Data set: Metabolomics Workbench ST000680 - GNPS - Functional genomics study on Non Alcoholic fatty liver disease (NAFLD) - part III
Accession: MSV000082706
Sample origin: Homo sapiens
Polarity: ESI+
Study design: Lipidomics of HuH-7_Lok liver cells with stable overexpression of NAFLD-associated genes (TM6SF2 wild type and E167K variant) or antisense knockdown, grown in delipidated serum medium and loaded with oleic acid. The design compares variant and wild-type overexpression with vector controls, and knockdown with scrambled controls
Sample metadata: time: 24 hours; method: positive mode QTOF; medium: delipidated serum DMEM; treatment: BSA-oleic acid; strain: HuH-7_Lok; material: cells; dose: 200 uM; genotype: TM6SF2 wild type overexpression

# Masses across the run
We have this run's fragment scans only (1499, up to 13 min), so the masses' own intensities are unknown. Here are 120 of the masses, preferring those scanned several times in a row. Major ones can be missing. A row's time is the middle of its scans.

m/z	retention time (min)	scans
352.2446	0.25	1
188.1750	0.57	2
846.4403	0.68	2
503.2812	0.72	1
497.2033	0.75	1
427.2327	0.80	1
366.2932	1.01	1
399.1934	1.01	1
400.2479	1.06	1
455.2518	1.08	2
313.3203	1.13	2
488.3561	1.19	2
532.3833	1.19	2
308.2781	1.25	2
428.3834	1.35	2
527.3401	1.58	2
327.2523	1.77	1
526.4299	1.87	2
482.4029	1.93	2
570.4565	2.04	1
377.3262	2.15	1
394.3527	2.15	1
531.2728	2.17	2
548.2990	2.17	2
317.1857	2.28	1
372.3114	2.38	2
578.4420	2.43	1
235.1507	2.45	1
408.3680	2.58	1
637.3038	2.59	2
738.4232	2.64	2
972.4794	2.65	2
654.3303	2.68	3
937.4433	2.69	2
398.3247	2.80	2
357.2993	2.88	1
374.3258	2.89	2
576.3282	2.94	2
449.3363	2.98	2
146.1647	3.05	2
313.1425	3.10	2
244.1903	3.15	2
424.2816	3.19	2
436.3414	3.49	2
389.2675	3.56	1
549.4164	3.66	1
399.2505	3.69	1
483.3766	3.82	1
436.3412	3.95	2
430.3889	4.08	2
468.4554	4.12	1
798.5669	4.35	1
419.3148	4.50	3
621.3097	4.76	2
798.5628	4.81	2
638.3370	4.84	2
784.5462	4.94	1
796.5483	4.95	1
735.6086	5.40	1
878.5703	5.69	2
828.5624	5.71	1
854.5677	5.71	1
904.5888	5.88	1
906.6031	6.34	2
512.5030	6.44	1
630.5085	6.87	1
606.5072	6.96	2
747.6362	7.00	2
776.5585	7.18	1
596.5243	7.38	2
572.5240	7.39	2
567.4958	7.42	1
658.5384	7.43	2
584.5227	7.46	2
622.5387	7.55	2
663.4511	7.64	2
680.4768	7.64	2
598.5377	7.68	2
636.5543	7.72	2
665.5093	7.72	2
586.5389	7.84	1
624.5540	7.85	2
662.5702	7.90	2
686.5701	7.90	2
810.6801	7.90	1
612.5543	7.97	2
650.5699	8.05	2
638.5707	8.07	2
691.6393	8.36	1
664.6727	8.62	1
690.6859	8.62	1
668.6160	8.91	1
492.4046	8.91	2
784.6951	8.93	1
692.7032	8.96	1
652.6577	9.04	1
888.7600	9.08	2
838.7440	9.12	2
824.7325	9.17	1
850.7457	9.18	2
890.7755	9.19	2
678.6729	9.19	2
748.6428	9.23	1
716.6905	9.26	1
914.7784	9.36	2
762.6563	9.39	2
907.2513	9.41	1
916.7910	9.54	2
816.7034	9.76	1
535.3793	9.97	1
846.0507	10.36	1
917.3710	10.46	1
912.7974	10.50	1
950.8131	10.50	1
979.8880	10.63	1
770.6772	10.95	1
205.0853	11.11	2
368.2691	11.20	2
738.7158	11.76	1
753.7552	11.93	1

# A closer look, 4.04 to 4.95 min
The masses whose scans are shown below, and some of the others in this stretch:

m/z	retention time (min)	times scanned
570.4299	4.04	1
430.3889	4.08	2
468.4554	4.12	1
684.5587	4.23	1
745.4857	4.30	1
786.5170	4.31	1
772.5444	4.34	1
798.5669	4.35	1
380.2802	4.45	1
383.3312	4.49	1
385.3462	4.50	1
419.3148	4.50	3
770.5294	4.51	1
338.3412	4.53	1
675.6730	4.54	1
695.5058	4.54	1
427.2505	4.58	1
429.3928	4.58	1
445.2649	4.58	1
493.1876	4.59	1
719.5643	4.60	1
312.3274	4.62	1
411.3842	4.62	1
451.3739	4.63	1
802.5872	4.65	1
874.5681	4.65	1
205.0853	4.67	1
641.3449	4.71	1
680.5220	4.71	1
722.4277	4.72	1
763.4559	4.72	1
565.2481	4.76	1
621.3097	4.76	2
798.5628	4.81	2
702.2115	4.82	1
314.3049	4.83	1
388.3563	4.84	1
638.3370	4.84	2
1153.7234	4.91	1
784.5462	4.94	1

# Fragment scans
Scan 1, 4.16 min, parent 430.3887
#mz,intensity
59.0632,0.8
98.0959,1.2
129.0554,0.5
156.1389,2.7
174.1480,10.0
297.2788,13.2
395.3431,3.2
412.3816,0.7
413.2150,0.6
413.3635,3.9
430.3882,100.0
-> Composition C25H52NO4+; not identified further. Estimated probability 1.00. Class: Fatty Acyls.
Fragment ions: 430.3882 C25H52NO4+ (precursor) | 413.3635 C25H49O4+ (loss of NH3) | 297.2788 C19H37O2+ | 174.1480 C9H20NO2+ | 156.1389 C9H18NO+ | 98.0959 C6H12N+

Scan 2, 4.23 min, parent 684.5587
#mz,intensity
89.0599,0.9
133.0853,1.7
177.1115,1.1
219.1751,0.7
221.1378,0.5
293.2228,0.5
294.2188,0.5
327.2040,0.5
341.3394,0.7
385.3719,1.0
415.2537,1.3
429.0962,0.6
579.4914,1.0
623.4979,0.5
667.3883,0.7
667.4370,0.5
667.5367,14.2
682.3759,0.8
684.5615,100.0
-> Tentatively CCCCCCCCCCCCCCCCCCOCCOCCOCCOCCOCCOCCOCCOCCOCCO or a related isomer (C36H74O10, [M+NH4]+). Estimated probability 0.52.
Fragment ions: 684.5615 C36H78NO10+ (precursor) | 667.5367 C36H75O10+ (loss of NH3) | 415.2537 C18H39O10+ | 341.3394 C22H45O2+ | 219.1751 C15H23O+

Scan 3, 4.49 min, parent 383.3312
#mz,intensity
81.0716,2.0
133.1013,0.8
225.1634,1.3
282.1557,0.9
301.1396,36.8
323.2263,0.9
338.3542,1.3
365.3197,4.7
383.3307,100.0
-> Ion formula probably C27H43O+. Possibly formed in the source.

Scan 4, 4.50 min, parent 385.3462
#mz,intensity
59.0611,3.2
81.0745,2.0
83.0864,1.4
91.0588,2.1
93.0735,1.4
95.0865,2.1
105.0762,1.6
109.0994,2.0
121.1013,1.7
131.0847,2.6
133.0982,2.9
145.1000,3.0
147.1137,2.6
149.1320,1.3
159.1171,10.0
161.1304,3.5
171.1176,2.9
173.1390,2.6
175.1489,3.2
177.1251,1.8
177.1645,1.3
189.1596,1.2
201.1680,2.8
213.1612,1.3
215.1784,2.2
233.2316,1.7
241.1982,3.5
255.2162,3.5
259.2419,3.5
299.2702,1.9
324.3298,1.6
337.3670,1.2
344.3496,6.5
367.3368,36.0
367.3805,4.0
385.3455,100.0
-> Composition C27H45O+; not identified further. Estimated probability 1.00. Class: Steroids and steroid derivatives.
Fragment ions: 385.3455 C27H45O+ (precursor) | 367.3368 C27H43+ (loss of H2O) | 259.2419 C19H31+ | 215.1784 C16H23+ | 175.1489 C13H19+ | 171.1176 C13H15+ | 159.1171 C12H15+ | 145.1000 C11H13+ | 131.0847 C10H11+ | 121.1013 C9H13+ | 95.0865 C7H11+

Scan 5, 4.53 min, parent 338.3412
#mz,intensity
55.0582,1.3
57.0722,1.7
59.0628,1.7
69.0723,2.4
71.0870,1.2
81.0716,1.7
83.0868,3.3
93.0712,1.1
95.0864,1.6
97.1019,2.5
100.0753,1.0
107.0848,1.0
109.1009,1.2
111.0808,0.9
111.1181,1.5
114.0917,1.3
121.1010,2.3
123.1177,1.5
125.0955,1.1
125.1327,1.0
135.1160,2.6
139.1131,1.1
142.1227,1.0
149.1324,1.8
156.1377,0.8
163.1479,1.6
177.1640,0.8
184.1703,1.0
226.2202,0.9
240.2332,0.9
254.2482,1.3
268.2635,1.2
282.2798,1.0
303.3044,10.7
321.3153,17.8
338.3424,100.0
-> Composition C22H44NO+; not identified further. Estimated probability 1.00. Class: Fatty Acyls.
Fragment ions: 338.3424 C22H44NO+ (precursor) | 321.3153 C22H41O+ (loss of NH3) | 303.3044 C22H39+ (loss of H2O + NH3) | 282.2798 C18H36NO+ (loss of C4H8) | 268.2635 C17H34NO+ (loss of C5H10) | 254.2482 C16H32NO+ (loss of C6H12) | 240.2332 C15H30NO+ (loss of C7H14) | 184.1703 C11H22NO+ | 177.1640 C13H21+ | 163.1479 C12H19+ | 156.1377 C9H18NO+ | 149.1324 C11H17+ | 142.1227 C8H16NO+ | 135.1160 C10H15+ | 125.1327 C9H17+ | 125.0955 C8H13O+ | 123.1177 C9H15+ | 121.1010 C9H13+ | 114.0917 C6H12NO+ | 111.0808 C7H11O+ | 109.1009 C8H13+ | 107.0848 C8H11+ | 100.0753 C5H10NO+ | 97.1019 C7H13+ | 95.0864 C7H11+

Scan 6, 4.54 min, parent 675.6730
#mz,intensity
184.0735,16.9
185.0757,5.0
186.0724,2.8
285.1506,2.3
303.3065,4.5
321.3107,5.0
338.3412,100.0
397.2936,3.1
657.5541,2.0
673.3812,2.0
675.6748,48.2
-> Likely the lipid FA 22:1 amide (C22H43NO, [2M+H]+). This ion alone may not settle the call. Estimated probability 0.89.
Fragment ions: 675.6748 C44H87N2O2+ (precursor) | 338.3412 C22H44NO+ | 303.3065 C22H39+

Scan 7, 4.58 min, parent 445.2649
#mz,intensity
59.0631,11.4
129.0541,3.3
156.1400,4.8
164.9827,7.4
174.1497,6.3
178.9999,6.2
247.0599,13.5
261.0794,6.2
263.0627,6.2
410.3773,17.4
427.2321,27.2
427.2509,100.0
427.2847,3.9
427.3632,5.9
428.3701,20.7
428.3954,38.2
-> Ion formula probably C20H37N4O7+. The call may need more than this one scan.

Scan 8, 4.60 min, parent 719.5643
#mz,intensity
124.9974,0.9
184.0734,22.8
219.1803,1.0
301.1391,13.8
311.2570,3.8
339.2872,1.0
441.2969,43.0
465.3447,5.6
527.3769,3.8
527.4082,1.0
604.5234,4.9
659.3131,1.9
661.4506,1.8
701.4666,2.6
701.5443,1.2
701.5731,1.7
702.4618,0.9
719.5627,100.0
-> C39H80N2O7P+; most likely C39H79N2O7P as [M+H]+. No structure assigned. This scan alone may not settle the call. Estimated probability 0.75.
Fragment ions: 719.5627 C39H80N2O7P+ (precursor) | 465.3447 C23H50N2O5P+ | 441.2969 C21H46O7P+ | 311.2570 C19H35O3+ | 184.0734 C5H15NO4P+

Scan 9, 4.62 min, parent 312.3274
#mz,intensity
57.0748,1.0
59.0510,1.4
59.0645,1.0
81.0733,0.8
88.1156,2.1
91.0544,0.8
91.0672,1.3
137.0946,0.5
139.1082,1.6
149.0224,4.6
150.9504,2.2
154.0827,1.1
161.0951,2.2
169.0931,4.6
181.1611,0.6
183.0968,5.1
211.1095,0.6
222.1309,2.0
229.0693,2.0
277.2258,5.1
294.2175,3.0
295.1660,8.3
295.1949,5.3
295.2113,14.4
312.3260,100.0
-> Ion formula probably C20H42NO+. The call may need more than this one scan.

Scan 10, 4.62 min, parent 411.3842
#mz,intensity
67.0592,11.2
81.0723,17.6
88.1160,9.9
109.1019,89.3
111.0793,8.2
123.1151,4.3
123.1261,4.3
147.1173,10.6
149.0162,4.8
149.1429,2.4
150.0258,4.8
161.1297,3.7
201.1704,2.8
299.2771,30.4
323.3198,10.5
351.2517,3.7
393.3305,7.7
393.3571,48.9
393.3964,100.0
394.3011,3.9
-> Ion formula probably C26H51O3+. This scan alone may not settle the call.

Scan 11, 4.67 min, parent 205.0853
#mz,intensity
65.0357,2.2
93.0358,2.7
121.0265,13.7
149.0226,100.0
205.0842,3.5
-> Composition C12H13O3+; not identified further. Estimated probability 1.00. Class: Benzene and substituted derivatives.
Fragment ions: 205.0842 C12H13O3+ (precursor) | 149.0226 C8H5O3+ (loss of C4H8)

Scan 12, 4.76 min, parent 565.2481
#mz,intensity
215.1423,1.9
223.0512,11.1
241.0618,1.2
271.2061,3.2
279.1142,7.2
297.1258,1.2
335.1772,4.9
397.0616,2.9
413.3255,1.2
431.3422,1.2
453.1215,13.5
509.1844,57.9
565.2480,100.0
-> Ion formula probably C29H43O7P2+. Estimated probability 0.58.
Fragment ions: 565.2480 C29H43O7P2+ (precursor) | 509.1844 C25H35O7P2+ (loss of C4H8) | 453.1215 C21H27O7P2+ | 397.0616 C17H19O7P2+ | 279.1142 C15H20O3P+ | 271.2061 C19H27O+ | 223.0512 C11H12O3P+

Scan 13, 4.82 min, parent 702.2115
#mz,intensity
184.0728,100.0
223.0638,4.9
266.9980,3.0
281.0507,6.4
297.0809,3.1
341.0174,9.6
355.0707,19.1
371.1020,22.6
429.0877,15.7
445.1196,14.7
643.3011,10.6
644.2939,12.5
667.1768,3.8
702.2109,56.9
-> Reads as siloxane background ion. Estimated probability 0.95.

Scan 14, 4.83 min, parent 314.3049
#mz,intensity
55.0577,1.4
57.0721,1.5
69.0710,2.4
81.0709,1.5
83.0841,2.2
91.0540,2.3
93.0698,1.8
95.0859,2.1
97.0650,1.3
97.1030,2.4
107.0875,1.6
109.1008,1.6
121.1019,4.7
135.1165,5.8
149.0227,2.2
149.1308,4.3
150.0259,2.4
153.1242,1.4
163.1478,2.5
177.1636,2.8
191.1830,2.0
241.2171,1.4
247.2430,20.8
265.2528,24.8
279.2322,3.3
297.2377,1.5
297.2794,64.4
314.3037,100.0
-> Likely the lipid FA 18:1 methyl ester (C19H36O2, [M+NH4]+). Estimated probability 0.72.
Fragment ions: 314.3037 C19H40NO2+ (precursor) | 297.2794 C19H37O2+ (loss of NH3) | 265.2528 C18H33O+ | 247.2430 C18H31+ | 135.1165 C10H15+ | 121.1019 C9H13+

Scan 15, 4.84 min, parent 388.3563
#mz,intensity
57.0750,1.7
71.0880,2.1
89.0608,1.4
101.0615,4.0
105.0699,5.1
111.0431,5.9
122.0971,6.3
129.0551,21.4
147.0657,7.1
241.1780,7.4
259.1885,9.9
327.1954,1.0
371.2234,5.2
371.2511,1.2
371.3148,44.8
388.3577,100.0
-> Low-mass fragments fit 129.0551 C6H9O3+, 122.0971 C8H12N+, 105.0699 C8H9+.

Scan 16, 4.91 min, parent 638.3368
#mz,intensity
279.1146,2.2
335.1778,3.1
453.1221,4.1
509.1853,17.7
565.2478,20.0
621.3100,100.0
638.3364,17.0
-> Ion formula probably C33H54NO7P2+. Estimated probability 0.59.
Fragment ions: 638.3364 C33H54NO7P2+ (precursor) | 621.3100 C33H51O7P2+ (loss of NH3) | 565.2478 C29H43O7P2+ (loss of C4H11N) | 509.1853 C25H35O7P2+ | 453.1221 C21H27O7P2+
Candidates for C33H50O7P2 [M+NH4]+, with the chance of each: 0.39 CC(C)(C)c1ccc(OP2OCC3(CO2)COP(=O)(Oc2ccc(C(C)(C)C)cc2C(C)(C)C)OC3)c(C(C)(C)C)c1 | 0.61 not listed

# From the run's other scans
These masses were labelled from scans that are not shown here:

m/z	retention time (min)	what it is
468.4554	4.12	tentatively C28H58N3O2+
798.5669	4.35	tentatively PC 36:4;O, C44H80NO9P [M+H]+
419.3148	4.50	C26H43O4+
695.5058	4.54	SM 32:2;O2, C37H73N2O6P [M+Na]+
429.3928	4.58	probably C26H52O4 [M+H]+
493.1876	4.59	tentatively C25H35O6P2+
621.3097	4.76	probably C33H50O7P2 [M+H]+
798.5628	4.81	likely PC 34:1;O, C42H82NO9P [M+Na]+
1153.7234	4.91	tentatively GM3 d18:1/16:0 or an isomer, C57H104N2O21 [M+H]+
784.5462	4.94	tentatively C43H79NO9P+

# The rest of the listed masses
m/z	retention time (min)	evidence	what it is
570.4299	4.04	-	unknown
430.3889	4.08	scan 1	C25H52NO4+
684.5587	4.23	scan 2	tentatively CCCCCCCCCCCCCCCCCCOCCOCCOCCOCCOCCOCCOCCOCCOCCO or an isomer, C36H74O10 [M+NH4]+, usually a lab contaminant
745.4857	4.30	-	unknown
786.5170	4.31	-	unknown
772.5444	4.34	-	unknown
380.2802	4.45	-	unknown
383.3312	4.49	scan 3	tentatively C27H43O+
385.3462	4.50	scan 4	C27H45O+
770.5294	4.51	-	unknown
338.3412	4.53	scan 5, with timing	probably [M+H]+ of the molecule that gives 675.6730 (likely FA 22:1 amide), usually a lab contaminant
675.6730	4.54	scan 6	likely FA 22:1 amide, C22H43NO [2M+H]+, usually a lab contaminant
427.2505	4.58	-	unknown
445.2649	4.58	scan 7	tentatively C20H37N4O7+
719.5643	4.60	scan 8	probably C39H79N2O7P [M+H]+
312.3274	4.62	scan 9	tentatively C20H42NO+
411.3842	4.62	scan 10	tentatively C26H51O3+
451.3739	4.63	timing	probably [M+Na]+ of the molecule that gives 429.3928 (C26H52O4)
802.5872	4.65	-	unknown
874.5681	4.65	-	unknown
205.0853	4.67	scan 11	C12H13O3+
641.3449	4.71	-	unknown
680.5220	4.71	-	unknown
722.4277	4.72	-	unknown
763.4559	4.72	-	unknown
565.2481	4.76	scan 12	tentatively C29H43O7P2+
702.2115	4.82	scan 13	probably a siloxane background ion
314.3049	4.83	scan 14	likely FA 18:1 methyl ester, C19H36O2 [M+NH4]+
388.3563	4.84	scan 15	unknown
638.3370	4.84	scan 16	tentatively C33H54NO7P2+

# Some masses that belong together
- At 4.54 min, 2 masses probably come from one molecule, likely FA 22:1 amide (C22H43NO), usually a lab contaminant: 675.6730 [2M+H]+ and 338.3412 [M+H]+.
- At 4.58 min, 2 masses probably come from one molecule, C26H52O4: 429.3928 [M+H]+ and 451.3739 [M+Na]+.